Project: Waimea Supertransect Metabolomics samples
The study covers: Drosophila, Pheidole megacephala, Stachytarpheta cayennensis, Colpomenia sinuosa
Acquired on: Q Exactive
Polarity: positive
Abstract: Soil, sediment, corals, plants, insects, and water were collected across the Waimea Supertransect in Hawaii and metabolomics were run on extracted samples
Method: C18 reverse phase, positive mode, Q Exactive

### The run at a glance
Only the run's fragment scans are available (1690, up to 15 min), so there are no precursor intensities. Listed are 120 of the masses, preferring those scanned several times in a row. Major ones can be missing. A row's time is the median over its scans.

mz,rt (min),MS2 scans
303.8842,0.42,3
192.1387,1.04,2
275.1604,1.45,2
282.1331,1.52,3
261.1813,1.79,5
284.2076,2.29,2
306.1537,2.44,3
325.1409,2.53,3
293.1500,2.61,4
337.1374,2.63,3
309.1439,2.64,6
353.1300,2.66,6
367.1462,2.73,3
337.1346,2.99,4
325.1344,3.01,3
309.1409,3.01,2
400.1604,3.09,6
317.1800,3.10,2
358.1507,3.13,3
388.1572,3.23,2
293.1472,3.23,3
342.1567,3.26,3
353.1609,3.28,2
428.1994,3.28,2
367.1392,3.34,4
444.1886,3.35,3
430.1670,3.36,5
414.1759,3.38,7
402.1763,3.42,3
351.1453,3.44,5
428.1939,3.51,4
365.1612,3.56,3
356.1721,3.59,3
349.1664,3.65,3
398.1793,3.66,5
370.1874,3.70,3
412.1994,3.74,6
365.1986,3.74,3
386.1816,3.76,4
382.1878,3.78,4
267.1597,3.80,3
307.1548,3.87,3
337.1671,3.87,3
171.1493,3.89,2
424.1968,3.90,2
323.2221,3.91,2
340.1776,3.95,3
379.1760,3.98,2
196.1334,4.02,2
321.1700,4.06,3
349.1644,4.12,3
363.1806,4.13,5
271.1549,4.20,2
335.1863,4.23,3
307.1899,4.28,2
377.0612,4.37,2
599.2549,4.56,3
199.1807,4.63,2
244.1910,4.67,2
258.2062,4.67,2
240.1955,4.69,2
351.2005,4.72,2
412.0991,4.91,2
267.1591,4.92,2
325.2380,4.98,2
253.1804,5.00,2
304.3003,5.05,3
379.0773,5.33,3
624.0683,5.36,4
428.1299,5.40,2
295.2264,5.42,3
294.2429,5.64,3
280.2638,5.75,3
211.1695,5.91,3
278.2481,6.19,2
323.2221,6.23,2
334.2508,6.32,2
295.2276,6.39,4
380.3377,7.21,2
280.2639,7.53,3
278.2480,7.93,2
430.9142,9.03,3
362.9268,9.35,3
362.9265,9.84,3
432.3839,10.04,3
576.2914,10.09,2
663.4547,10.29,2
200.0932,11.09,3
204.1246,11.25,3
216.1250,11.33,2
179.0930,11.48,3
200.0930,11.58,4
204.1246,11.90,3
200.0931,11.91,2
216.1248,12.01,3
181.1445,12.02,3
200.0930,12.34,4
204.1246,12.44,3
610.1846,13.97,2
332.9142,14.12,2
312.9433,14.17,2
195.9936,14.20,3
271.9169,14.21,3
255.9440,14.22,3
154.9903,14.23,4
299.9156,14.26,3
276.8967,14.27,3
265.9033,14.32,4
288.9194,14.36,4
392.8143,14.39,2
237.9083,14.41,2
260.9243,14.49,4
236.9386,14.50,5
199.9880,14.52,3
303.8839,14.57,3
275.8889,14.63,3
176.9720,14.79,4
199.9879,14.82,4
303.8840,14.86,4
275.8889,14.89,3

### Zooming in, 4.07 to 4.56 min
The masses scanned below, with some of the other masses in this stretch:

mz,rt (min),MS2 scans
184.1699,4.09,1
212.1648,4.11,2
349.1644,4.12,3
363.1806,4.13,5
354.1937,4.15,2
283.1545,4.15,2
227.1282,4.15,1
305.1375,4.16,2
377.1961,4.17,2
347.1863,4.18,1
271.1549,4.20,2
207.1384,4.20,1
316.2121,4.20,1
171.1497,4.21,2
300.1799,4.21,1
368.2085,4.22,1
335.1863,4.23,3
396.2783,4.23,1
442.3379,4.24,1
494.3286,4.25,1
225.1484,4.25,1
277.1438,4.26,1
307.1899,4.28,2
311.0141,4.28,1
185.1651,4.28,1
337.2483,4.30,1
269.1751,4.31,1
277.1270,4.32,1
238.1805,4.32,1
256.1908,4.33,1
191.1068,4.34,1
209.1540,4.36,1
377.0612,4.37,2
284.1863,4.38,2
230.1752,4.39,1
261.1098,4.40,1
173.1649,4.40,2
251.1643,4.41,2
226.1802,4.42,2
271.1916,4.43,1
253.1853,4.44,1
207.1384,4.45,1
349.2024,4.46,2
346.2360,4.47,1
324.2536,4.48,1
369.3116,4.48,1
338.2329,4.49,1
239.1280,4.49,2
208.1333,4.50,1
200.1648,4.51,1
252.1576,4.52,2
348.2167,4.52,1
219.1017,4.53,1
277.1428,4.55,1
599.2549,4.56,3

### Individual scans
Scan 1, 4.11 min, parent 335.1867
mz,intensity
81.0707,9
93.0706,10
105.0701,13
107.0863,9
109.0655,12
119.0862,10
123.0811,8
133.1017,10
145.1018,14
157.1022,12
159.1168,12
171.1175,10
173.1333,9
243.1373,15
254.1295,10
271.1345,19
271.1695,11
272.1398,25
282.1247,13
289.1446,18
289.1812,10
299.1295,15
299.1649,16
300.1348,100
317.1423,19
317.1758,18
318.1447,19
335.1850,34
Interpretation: Best ion formula, uncertain: C19H27O5+. A better scan would help confirm this.

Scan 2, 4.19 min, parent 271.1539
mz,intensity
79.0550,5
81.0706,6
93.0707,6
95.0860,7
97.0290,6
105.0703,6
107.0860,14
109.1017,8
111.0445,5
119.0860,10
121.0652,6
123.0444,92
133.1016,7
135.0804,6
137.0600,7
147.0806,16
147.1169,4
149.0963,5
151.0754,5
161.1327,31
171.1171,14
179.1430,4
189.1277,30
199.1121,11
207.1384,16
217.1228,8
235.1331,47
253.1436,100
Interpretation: Ion C14H23O5+, likely [M+H]+ of C14H22O5; structure open. Estimated probability 0.99.
Annotated peaks: 79.0550: C6H7+; 81.0706: C6H9+; 93.0707: C7H9+; 95.0860: C7H11+; 97.0290: C5H5O2+; 105.0703: C8H9+; 107.0860: C8H11+; 109.1017: C8H13+; 111.0445: C6H7O2+; 119.0860: C9H11+; 121.0652: C8H9O+; 123.0444: C7H7O2+; 133.1016: C10H13+; 135.0804: C9H11O+; 137.0600: C8H9O2+; 147.0806: C10H11O+; 147.1169: C11H15+; 149.0963: C10H13O+; 151.0754: C9H11O2+; 161.1327: C12H17+; 171.1171: C13H15+; 179.1430: C12H19O+ (C2H4O4 lost); 189.1277: C13H17O+; 199.1121: C14H15O+; 207.1384: C13H19O2+ (CH2O2 + H2O lost); 217.1228: C14H17O2+ (3 H2O lost); 235.1331: C14H19O3+ (2 H2O lost); 253.1436: C14H21O4+ (H2O lost)

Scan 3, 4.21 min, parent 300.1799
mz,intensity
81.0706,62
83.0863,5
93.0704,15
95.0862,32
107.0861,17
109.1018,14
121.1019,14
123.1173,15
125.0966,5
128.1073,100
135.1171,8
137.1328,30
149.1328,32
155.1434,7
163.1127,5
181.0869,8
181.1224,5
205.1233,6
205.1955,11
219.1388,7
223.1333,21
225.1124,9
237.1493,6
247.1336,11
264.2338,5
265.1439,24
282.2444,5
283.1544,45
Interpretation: Ion formula C15H26NO5+; adduct and structure open. Estimated probability 0.97.
Annotated peaks: 81.0706: C6H9+; 83.0863: C6H11+; 93.0704: C7H9+; 95.0862: C7H11+; 107.0861: C8H11+; 109.1018: C8H13+; 121.1019: C9H13+; 123.1173: C9H15+; 125.0966: C8H13O+; 135.1171: C10H15+; 137.1328: C10H17+; 149.1328: C11H17+; 155.1434: C10H19O+; 163.1127: C11H15O+; 181.0869: C10H13O3+; 181.1224: C11H17O2+; 205.1233: C13H17O2+; 219.1388: C14H19O2+; 223.1333: C13H19O3+ (C2H7NO2 lost); 225.1124: C12H17O4+ (C3H9NO lost); 237.1493: C14H21O3+ (CH5NO2 lost); 247.1336: C15H19O3+ (2 H2O + NH3 lost); 265.1439: C15H21O4+ (H2O + NH3 lost); 283.1544: C15H23O5+ (NH3 lost)

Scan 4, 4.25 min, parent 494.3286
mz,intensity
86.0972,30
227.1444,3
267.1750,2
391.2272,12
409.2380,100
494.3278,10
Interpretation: By mass alone: 86.0972 C5H12N+. Commonly read as 86.0972 (leucine or isoleucine immonium), though other structures fit. Ranked ion formulas (unconfirmed): C31H44NO4+ 0.31.

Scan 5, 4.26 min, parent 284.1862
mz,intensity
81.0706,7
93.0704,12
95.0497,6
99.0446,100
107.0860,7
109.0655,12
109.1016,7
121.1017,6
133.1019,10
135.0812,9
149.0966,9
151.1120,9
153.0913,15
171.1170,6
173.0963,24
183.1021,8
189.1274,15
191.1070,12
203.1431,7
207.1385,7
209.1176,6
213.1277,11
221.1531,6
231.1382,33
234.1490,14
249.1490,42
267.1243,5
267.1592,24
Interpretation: Ion formula C15H26NO4+; adduct and structure open. Estimated probability 1.00.
Annotated peaks: 81.0706: C6H9+; 93.0704: C7H9+; 95.0497: C6H7O+; 99.0446: C5H7O2+; 107.0860: C8H11+; 109.0655: C7H9O+; 109.1016: C8H13+; 121.1017: C9H13+; 133.1019: C10H13+; 135.0812: C9H11O+; 149.0966: C10H13O+; 151.1120: C10H15O+; 153.0913: C9H13O2+; 171.1170: C13H15+; 173.0963: C12H13O+; 183.1021: C10H15O3+; 189.1274: C13H17O+; 191.1070: C12H15O2+; 203.1431: C14H19O+; 207.1385: C13H19O2+ (C2H7NO2 lost); 209.1176: C12H17O3+ (C3H9NO lost); 213.1277: C15H17O+; 231.1382: C15H19O2+ (2 H2O + NH3 lost); 234.1490: C14H20NO2+; 249.1490: C15H21O3+ (H2O + NH3 lost); 267.1592: C15H23O4+ (NH3 lost)

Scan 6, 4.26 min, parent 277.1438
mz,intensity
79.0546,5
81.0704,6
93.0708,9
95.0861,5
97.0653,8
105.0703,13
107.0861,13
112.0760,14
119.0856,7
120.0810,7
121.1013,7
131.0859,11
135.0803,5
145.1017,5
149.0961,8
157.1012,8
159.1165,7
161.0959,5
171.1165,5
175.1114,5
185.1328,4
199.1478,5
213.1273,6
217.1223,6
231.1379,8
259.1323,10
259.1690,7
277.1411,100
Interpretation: Losses from the precursor: CH2O2 to 231.1379, C2H4O2 to 217.1223, CH2O2 + H2O to 213.1273, C6H10O4 to 131.0859. By mass alone: 157.1012 C12H13+, 145.1017 C11H13+, 131.0859 C10H11+, 121.1013 C9H13+, 120.0810 C8H10N+, 119.0856 C9H11+, 112.0760 C6H10NO+, 107.0861 C8H11+, 105.0703 C8H9+, 97.0653 C6H9O+, 95.0861 C7H11+, 93.0708 C7H9+, 81.0704 C6H9+, 79.0546 C6H7+. Commonly read as 120.0810 (phenylalanine immonium), though other structures fit.

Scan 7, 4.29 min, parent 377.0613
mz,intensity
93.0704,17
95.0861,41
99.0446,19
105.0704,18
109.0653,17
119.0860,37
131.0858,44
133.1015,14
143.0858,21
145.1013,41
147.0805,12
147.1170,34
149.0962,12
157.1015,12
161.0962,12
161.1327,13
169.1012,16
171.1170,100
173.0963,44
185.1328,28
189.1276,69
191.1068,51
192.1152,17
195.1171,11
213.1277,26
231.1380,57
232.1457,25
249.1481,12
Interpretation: By mass alone: 171.1170 C13H15+, 169.1012 C13H13+, 161.1327 C12H17+, 157.1015 C12H13+, 147.1170 C11H15+, 145.1013 C11H13+, 143.0858 C11H11+, 133.1015 C10H13+, 131.0858 C10H11+, 119.0860 C9H11+, 109.0653 C7H9O+, 105.0704 C8H9+, 99.0446 C5H7O2+, 95.0861 C7H11+, 93.0704 C7H9+.

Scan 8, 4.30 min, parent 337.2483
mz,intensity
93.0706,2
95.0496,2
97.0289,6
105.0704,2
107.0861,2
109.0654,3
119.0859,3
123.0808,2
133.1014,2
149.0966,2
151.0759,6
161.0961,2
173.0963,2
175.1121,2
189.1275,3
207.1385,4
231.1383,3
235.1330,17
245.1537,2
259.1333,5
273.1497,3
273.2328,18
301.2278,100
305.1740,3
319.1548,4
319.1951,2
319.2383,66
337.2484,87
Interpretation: Ion C19H33N2O3+, likely [M+H]+ of C19H32N2O3; structure open. Estimated probability 0.73.
Candidates for C19H32N2O3 [M+H]+, with the chance of each: CCCCCC(O)C=CC1C2CC(NN2)C1C=CCCCC(=O)O (27%); 11-hydroxy-4-(1H-pyrrol-2-ylamino)pentadec-2-enoic acid, CCCCC(O)CCCCCCC(C=CC(=O)O)Nc1ccc[nH]1 (9%); 8-(5-octyl-2-oxoimidazol-4-yl)octanoic acid, CCCCCCCCC1=NC(=O)N=C1CCCCCCCC(=O)O (6%); not listed (58%)
Annotated peaks: 97.0289: C5H5O2+; 151.0759: C9H11O2+; 235.1330: C14H19O3+; 273.2328: C18H29N2+ (CH2O2 + H2O lost); 301.2278: C19H29N2O+ (2 H2O lost); 319.2383: C19H31N2O2+ (H2O lost); 337.2484: C19H33N2O3+ (precursor)

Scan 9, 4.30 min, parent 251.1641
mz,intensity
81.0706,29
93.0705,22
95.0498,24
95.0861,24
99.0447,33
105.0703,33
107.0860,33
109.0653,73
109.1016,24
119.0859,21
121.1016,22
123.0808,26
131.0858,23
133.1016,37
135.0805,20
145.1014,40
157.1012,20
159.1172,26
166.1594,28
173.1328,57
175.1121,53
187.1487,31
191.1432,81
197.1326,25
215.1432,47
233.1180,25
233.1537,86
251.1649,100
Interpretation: Ion C15H23O3+, likely [M+H]+ of C15H22O3; structure open. Estimated probability 0.76.
Annotated peaks: 81.0706: C6H9+; 93.0705: C7H9+; 95.0498: C6H7O+; 95.0861: C7H11+; 99.0447: C5H7O2+; 105.0703: C8H9+; 107.0860: C8H11+; 109.0653: C7H9O+; 109.1016: C8H13+; 119.0859: C9H11+; 121.1016: C9H13+; 123.0808: C8H11O+; 131.0858: C10H11+; 133.1016: C10H13+; 135.0805: C9H11O+; 145.1014: C11H13+; 157.1012: C12H13+; 159.1172: C12H15+ (C3H8O3 lost); 173.1328: C13H17+ (C2H6O3 lost); 175.1121: C12H15O+ (C3H8O2 lost); 187.1487: C14H19+ (CH2O2 + H2O lost); 191.1432: C13H19O+ (C2H4O2 lost); 197.1326: C15H17+ (3 H2O lost); 215.1432: C15H19O+ (2 H2O lost); 233.1537: C15H21O2+ (H2O lost); 251.1649: C15H23O3+ (precursor)

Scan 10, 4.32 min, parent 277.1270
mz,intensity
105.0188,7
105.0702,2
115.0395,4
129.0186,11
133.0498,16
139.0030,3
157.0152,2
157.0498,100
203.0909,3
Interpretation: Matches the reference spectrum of Triethyl citrate. Formula C12H20O7, ion [M+H]+, structure CCOC(=O)CC(O)(CC(=O)OCC)C(=O)OCC. No standard was run, so an isomer is possible.
Annotated peaks: 105.0188: C3H5O4+; 115.0395: C5H7O3+; 129.0186: C5H5O4+; 133.0498: C5H9O4+; 157.0498: C7H9O4+

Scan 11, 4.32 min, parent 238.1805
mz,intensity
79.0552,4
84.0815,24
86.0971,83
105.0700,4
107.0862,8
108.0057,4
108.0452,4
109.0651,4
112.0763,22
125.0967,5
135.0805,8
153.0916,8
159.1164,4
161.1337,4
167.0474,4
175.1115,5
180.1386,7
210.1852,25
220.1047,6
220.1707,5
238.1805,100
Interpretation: Ion C14H24NO2+, likely [M+H]+ of C14H23NO2; structure open. Estimated probability 0.85.
Annotated peaks: 79.0552: C6H7+; 84.0815: C5H10N+; 86.0971: C5H12N+; 105.0700: C8H9+; 107.0862: C8H11+; 108.0452: C6H6NO+; 109.0651: C7H9O+; 112.0763: C6H10NO+; 125.0967: C8H13O+; 135.0805: C9H11O+; 153.0916: C9H13O2+ (C5H11N lost); 161.1337: C12H17+ (C2H7NO2 lost); 180.1386: C11H18NO+ (C3H6O lost); 210.1852: C13H24NO+ (CO lost); 220.1707: C14H22NO+ (H2O lost); 238.1805: C14H24NO2+ (precursor)

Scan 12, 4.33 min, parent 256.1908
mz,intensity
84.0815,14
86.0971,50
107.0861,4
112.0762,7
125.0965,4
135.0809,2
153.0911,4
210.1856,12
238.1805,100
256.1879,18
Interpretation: Ion C14H26NO3+, likely [M+H]+ of C14H25NO3; structure open. Estimated probability 0.98.
Candidates for C14H25NO3 [M+H]+, with the chance of each: O=C(O)CCCCCCCC(=O)N1CCCCC1 (in silico) (20%); not listed (80%)
Annotated peaks: 84.0815: C5H10N+; 86.0971: C5H12N+; 107.0861: C8H11+; 112.0762: C6H10NO+; 153.0911: C9H13O2+; 210.1856: C13H24NO+ (CH2O2 lost); 238.1805: C14H24NO2+ (H2O lost)

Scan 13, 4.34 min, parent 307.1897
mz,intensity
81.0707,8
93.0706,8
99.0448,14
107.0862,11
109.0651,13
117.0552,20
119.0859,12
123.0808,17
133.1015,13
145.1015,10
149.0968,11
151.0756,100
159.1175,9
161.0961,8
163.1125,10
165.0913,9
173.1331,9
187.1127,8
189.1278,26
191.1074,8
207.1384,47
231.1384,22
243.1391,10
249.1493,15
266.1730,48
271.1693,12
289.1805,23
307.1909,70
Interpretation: Ion formula C18H27O4+; adduct and structure open. Estimated probability 1.00.
Annotated peaks: 81.0707: C6H9+; 93.0706: C7H9+; 99.0448: C5H7O2+; 107.0862: C8H11+; 109.0651: C7H9O+; 117.0552: C5H9O3+; 119.0859: C9H11+; 123.0808: C8H11O+; 133.1015: C10H13+; 145.1015: C11H13+; 149.0968: C10H13O+; 151.0756: C9H11O2+; 159.1175: C12H15+; 161.0961: C11H13O+; 163.1125: C11H15O+; 165.0913: C10H13O2+; 173.1331: C13H17+; 187.1127: C13H15O+; 189.1278: C13H17O+; 191.1074: C12H15O2+; 207.1384: C13H19O2+; 231.1384: C15H19O2+ (C3H8O2 lost); 243.1391: C16H19O2+; 249.1493: C15H21O3+ (C3H6O lost); 271.1693: C18H23O2+ (2 H2O lost); 289.1805: C18H25O3+ (H2O lost); 307.1909: C18H27O4+ (precursor)

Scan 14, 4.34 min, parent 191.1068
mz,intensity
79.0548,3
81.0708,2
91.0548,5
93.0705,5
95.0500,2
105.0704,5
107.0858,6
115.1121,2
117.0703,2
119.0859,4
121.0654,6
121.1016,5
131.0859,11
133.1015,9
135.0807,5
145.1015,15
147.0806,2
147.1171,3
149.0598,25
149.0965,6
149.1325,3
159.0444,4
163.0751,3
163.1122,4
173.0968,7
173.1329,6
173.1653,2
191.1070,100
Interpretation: Ion formula C12H15O2+; adduct and structure open. Estimated probability 1.00.
Annotated peaks: 79.0548: C6H7+; 81.0708: C6H9+; 91.0548: C7H7+; 93.0705: C7H9+ (C5H6O2 lost); 95.0500: C6H7O+ (C6H8O lost); 105.0704: C8H9+ (C4H6O2 lost); 107.0858: C8H11+ (C4H4O2 lost); 117.0703: C9H9+ (C3H6O2 lost); 119.0859: C9H11+ (C3H4O2 lost); 121.0654: C8H9O+ (C4H6O lost); 121.1016: C9H13+ (C3H2O2 lost); 131.0859: C10H11+ (C2H4O2 lost); 133.1015: C10H13+ (C2H2O2 lost); 135.0807: C9H11O+ (C3H4O lost); 145.1015: C11H13+ (CH2O2 lost); 147.0806: C10H11O+ (C2H4O lost); 147.1171: C11H15+ (CO2 lost); 149.0598: C9H9O2+ (C3H6 lost); 149.0965: C10H13O+ (C2H2O lost); 163.0751: C10H11O2+ (C2H4 lost); 163.1122: C11H15O+ (CO lost); 173.0968: C12H13O+ (H2O lost); 191.1070: C12H15O2+ (precursor)

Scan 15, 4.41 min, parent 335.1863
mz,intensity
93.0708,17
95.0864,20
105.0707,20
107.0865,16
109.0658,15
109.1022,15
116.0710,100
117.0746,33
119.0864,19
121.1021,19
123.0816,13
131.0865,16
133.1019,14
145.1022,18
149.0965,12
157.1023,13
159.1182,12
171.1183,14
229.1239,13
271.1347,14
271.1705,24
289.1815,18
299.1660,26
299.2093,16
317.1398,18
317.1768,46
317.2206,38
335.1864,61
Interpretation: Best ion formula, uncertain: C19H27O5+. Estimated probability 0.87.
Annotated peaks: 93.0708: C7H9+; 95.0864: C7H11+; 105.0707: C8H9+; 107.0865: C8H11+; 109.0658: C7H9O+; 109.1022: C8H13+; 119.0864: C9H11+; 121.1021: C9H13+; 123.0816: C8H11O+; 131.0865: C10H11+; 133.1019: C10H13+; 145.1022: C11H13+; 149.0965: C10H13O+; 157.1023: C12H13+; 159.1182: C12H15+; 171.1183: C13H15+; 229.1239: C15H17O2+; 271.1347: C17H19O3+; 271.1705: C18H23O2+ (CH2O2 + H2O lost); 289.1815: C18H25O3+ (CH2O2 lost); 299.1660: C19H23O3+ (2 H2O lost); 317.1768: C19H25O4+ (H2O lost); 335.1864: C19H27O5+ (precursor)

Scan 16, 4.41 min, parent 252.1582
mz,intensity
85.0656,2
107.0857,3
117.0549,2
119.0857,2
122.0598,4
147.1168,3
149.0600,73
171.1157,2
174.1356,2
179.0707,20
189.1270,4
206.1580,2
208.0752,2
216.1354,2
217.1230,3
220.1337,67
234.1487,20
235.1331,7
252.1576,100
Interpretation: Ion formula C12H23NNaO3+; adduct and structure open. Another ion of the same compound would help confirm this. Some main peaks are unassigned, so the spectrum may be mixed.

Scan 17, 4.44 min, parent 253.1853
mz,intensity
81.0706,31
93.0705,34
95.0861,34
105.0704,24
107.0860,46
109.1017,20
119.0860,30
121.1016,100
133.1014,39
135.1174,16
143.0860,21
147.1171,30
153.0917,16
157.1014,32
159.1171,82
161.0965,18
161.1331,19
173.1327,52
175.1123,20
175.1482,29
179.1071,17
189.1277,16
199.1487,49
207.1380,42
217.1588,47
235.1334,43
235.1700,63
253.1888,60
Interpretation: Not annotated.

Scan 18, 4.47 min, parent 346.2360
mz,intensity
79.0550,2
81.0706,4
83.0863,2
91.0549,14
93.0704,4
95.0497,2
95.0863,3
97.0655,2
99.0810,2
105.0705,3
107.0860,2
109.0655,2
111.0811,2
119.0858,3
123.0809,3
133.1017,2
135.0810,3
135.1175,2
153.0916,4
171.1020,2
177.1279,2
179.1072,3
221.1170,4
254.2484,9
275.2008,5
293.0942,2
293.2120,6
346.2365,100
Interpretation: Ion formula C19H33NNaO3+; adduct and structure open. Another ion of the same compound would help confirm this. Estimated probability 0.98.
Annotated peaks: 79.0550: C6H7+; 81.0706: C6H9+; 83.0863: C6H11+; 91.0549: C7H7+; 93.0704: C7H9+; 95.0497: C6H7O+; 95.0863: C7H11+; 97.0655: C6H9O+; 99.0810: C6H11O+; 105.0705: C8H9+; 107.0860: C8H11+; 109.0655: C7H9O+; 111.0811: C7H11O+; 119.0858: C9H11+; 123.0809: C8H11O+; 133.1017: C10H13+; 135.0810: C9H11O+; 135.1175: C10H15+; 153.0916: C9H13O2+; 171.1020: C9H15O3+; 177.1279: C12H17O+; 179.1072: C11H15O2+; 254.2484: C16H32NO+ (C3HNaO2 lost); 275.2008: C18H27O2+; 293.2120: C18H29O3+ (CH4NNa lost); 346.2365: C19H33NNaO3+ (precursor)

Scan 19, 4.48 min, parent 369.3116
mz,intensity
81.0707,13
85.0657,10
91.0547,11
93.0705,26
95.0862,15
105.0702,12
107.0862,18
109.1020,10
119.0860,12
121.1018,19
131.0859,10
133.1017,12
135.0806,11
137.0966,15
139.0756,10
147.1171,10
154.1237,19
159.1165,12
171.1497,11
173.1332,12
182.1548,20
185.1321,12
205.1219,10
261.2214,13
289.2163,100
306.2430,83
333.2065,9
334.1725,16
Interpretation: Best ion formula, uncertain: C21H41N2O3+. Another ion of the same compound would help confirm this. Estimated probability 0.68.
Annotated peaks: 81.0707: C6H9+; 85.0657: C5H9O+; 91.0547: C7H7+; 93.0705: C7H9+; 95.0862: C7H11+; 105.0702: C8H9+; 107.0862: C8H11+; 109.1020: C8H13+; 119.0860: C9H11+; 121.1018: C9H13+; 131.0859: C10H11+; 133.1017: C10H13+; 135.0806: C9H11O+; 137.0966: C9H13O+; 139.0756: C8H11O2+; 147.1171: C11H15+; 154.1237: C9H16NO+; 159.1165: C12H15+; 171.1497: C9H19N2O+; 173.1332: C13H17+; 182.1548: C11H20NO+; 261.2214: C18H29O+; 306.2430: C19H32NO2+

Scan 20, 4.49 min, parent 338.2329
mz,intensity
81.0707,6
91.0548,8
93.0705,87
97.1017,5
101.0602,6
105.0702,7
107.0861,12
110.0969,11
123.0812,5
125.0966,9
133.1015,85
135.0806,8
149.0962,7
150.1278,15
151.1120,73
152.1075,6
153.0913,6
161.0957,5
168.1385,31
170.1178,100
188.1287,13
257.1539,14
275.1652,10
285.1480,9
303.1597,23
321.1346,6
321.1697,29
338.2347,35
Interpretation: Ion formula C19H32NO4+; adduct and structure open. Estimated probability 0.99.
Annotated peaks: 81.0707: C6H9+; 91.0548: C7H7+; 93.0705: C7H9+; 97.1017: C7H13+; 101.0602: C5H9O2+; 105.0702: C8H9+; 107.0861: C8H11+; 110.0969: C7H12N+; 123.0812: C8H11O+; 125.0966: C8H13O+; 133.1015: C10H13+; 135.0806: C9H11O+; 149.0962: C10H13O+; 150.1278: C10H16N+; 151.1120: C10H15O+; 152.1075: C9H14NO+; 153.0913: C9H13O2+; 168.1385: C10H18NO+; 170.1178: C9H16NO2+; 188.1287: C9H18NO3+; 257.1539: C17H21O2+; 275.1652: C17H23O3+; 338.2347: C19H32NO4+ (precursor)

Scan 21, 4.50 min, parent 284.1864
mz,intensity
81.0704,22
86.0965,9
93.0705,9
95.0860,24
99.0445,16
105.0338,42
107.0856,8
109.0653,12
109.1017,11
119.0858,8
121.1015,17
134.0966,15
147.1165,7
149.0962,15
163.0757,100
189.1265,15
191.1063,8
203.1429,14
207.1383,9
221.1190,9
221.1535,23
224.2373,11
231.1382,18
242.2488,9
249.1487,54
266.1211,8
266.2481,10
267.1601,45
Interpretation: Ion C15H26NO4+, likely [M+NH4]+ of C15H22O4; structure open. Estimated probability 0.93.
Annotated peaks: 81.0704: C6H9+; 93.0705: C7H9+; 95.0860: C7H11+; 99.0445: C5H7O2+; 105.0338: C7H5O+; 107.0856: C8H11+; 109.0653: C7H9O+; 109.1017: C8H13+; 119.0858: C9H11+; 121.1015: C9H13+; 147.1165: C11H15+; 149.0962: C10H13O+; 207.1383: C13H19O2+ (C2H7NO2 lost); 221.1190: C13H17O3+; 231.1382: C15H19O2+ (2 H2O + NH3 lost); 249.1487: C15H21O3+ (H2O + NH3 lost); 267.1601: C15H23O4+ (NH3 lost)

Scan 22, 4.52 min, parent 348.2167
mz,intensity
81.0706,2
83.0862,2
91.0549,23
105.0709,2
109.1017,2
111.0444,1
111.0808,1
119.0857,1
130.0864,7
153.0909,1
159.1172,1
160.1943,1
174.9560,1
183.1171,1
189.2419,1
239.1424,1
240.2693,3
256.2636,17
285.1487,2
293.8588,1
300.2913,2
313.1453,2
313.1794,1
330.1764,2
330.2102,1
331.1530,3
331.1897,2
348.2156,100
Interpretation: By mass alone: 159.1172 C12H15+, 119.0857 C9H11+, 111.0444 C6H7O2+, 109.1017 C8H13+, 105.0709 C8H9+, 91.0549 C7H7+, 83.0862 C6H11+, 81.0706 C6H9+. Commonly read as 91.0549 (benzyl or tropylium), though other structures fit.

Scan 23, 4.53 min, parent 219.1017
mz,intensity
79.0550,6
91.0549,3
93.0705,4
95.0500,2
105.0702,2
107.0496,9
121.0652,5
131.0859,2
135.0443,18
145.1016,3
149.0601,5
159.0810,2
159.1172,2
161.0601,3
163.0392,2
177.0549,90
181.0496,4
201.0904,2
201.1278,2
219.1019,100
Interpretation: Ion formula C13H15O3+; adduct and structure open. Estimated probability 1.00.
Annotated peaks: 79.0550: C6H7+; 93.0705: C7H9+; 107.0496: C7H7O+; 121.0652: C8H9O+ (C5H6O2 lost); 135.0443: C8H7O2+ (C5H8O lost); 149.0601: C9H9O2+ (C4H6O lost); 177.0549: C10H9O3+ (C3H6 lost); 219.1019: C13H15O3+ (precursor)

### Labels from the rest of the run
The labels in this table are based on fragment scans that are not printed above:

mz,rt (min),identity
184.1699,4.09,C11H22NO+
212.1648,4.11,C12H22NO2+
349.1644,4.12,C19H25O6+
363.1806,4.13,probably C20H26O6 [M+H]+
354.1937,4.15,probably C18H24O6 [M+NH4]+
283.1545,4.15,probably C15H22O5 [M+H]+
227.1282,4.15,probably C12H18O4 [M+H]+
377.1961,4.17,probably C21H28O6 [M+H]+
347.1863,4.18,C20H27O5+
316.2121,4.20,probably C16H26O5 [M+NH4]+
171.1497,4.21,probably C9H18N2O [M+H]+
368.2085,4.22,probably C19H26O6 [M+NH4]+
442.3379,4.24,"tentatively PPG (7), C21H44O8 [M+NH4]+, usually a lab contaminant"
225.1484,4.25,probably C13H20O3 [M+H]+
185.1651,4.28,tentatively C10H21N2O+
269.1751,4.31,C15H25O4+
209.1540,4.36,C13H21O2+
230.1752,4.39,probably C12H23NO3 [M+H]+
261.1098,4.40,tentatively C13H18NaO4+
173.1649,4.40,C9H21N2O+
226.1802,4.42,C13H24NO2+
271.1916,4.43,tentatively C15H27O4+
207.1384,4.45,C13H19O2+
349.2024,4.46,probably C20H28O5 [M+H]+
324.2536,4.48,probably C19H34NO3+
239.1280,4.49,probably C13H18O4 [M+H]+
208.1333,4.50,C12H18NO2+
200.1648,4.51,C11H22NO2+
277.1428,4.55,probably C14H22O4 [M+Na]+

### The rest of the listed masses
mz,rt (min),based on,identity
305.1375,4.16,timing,probably [M+Na]+ of the molecule that gives 283.1545 (C15H22O5)
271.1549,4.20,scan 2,probably C14H22O5 [M+H]+
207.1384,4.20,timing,probably [M+H-H2O]+ of the molecule that gives 225.1484 (C13H20O3)
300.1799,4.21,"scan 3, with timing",probably [M+NH4]+ of the molecule that gives 283.1545 (C15H22O5)
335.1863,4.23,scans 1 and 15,tentatively C19H27O5+
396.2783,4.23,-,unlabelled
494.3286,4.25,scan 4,unlabelled
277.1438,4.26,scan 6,unlabelled
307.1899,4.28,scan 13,C18H27O4+
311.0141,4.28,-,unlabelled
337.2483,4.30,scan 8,probably C19H32N2O3 [M+H]+
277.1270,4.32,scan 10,"putatively Triethyl citrate, C12H20O7 [M+H]+, usually a lab contaminant"
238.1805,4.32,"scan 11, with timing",probably [M+H-H2O]+ of the molecule that gives 256.1908 (C14H25NO3)
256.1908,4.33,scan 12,probably C14H25NO3 [M+H]+
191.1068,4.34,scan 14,C12H15O2+
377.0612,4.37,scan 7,unlabelled
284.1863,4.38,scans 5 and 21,probably C15H22O4 [M+NH4]+
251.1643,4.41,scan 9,probably C15H22O3 [M+H]+
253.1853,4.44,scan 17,unlabelled
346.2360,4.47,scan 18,probably C19H33NNaO3+
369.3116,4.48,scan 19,tentatively C21H41N2O3+
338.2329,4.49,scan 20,C19H32NO4+
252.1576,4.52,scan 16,probably C12H23NNaO3+ (the spectrum may be mixed)
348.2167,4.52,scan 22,unlabelled
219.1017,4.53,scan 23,C13H15O3+
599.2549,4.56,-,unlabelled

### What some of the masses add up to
- At 4.15 min, 3 masses probably come from one molecule, C15H22O5: 283.1545 [M+H]+, 305.1375 [M+Na]+ and 300.1799 [M+NH4]+.
- At 4.25 min, 2 masses probably come from one molecule, C13H20O3: 225.1484 [M+H]+ and 207.1384 [M+H-H2O]+.
- At 4.33 min, 2 masses probably come from one molecule, C14H25NO3: 256.1908 [M+H]+ and 238.1805 [M+H-H2O]+.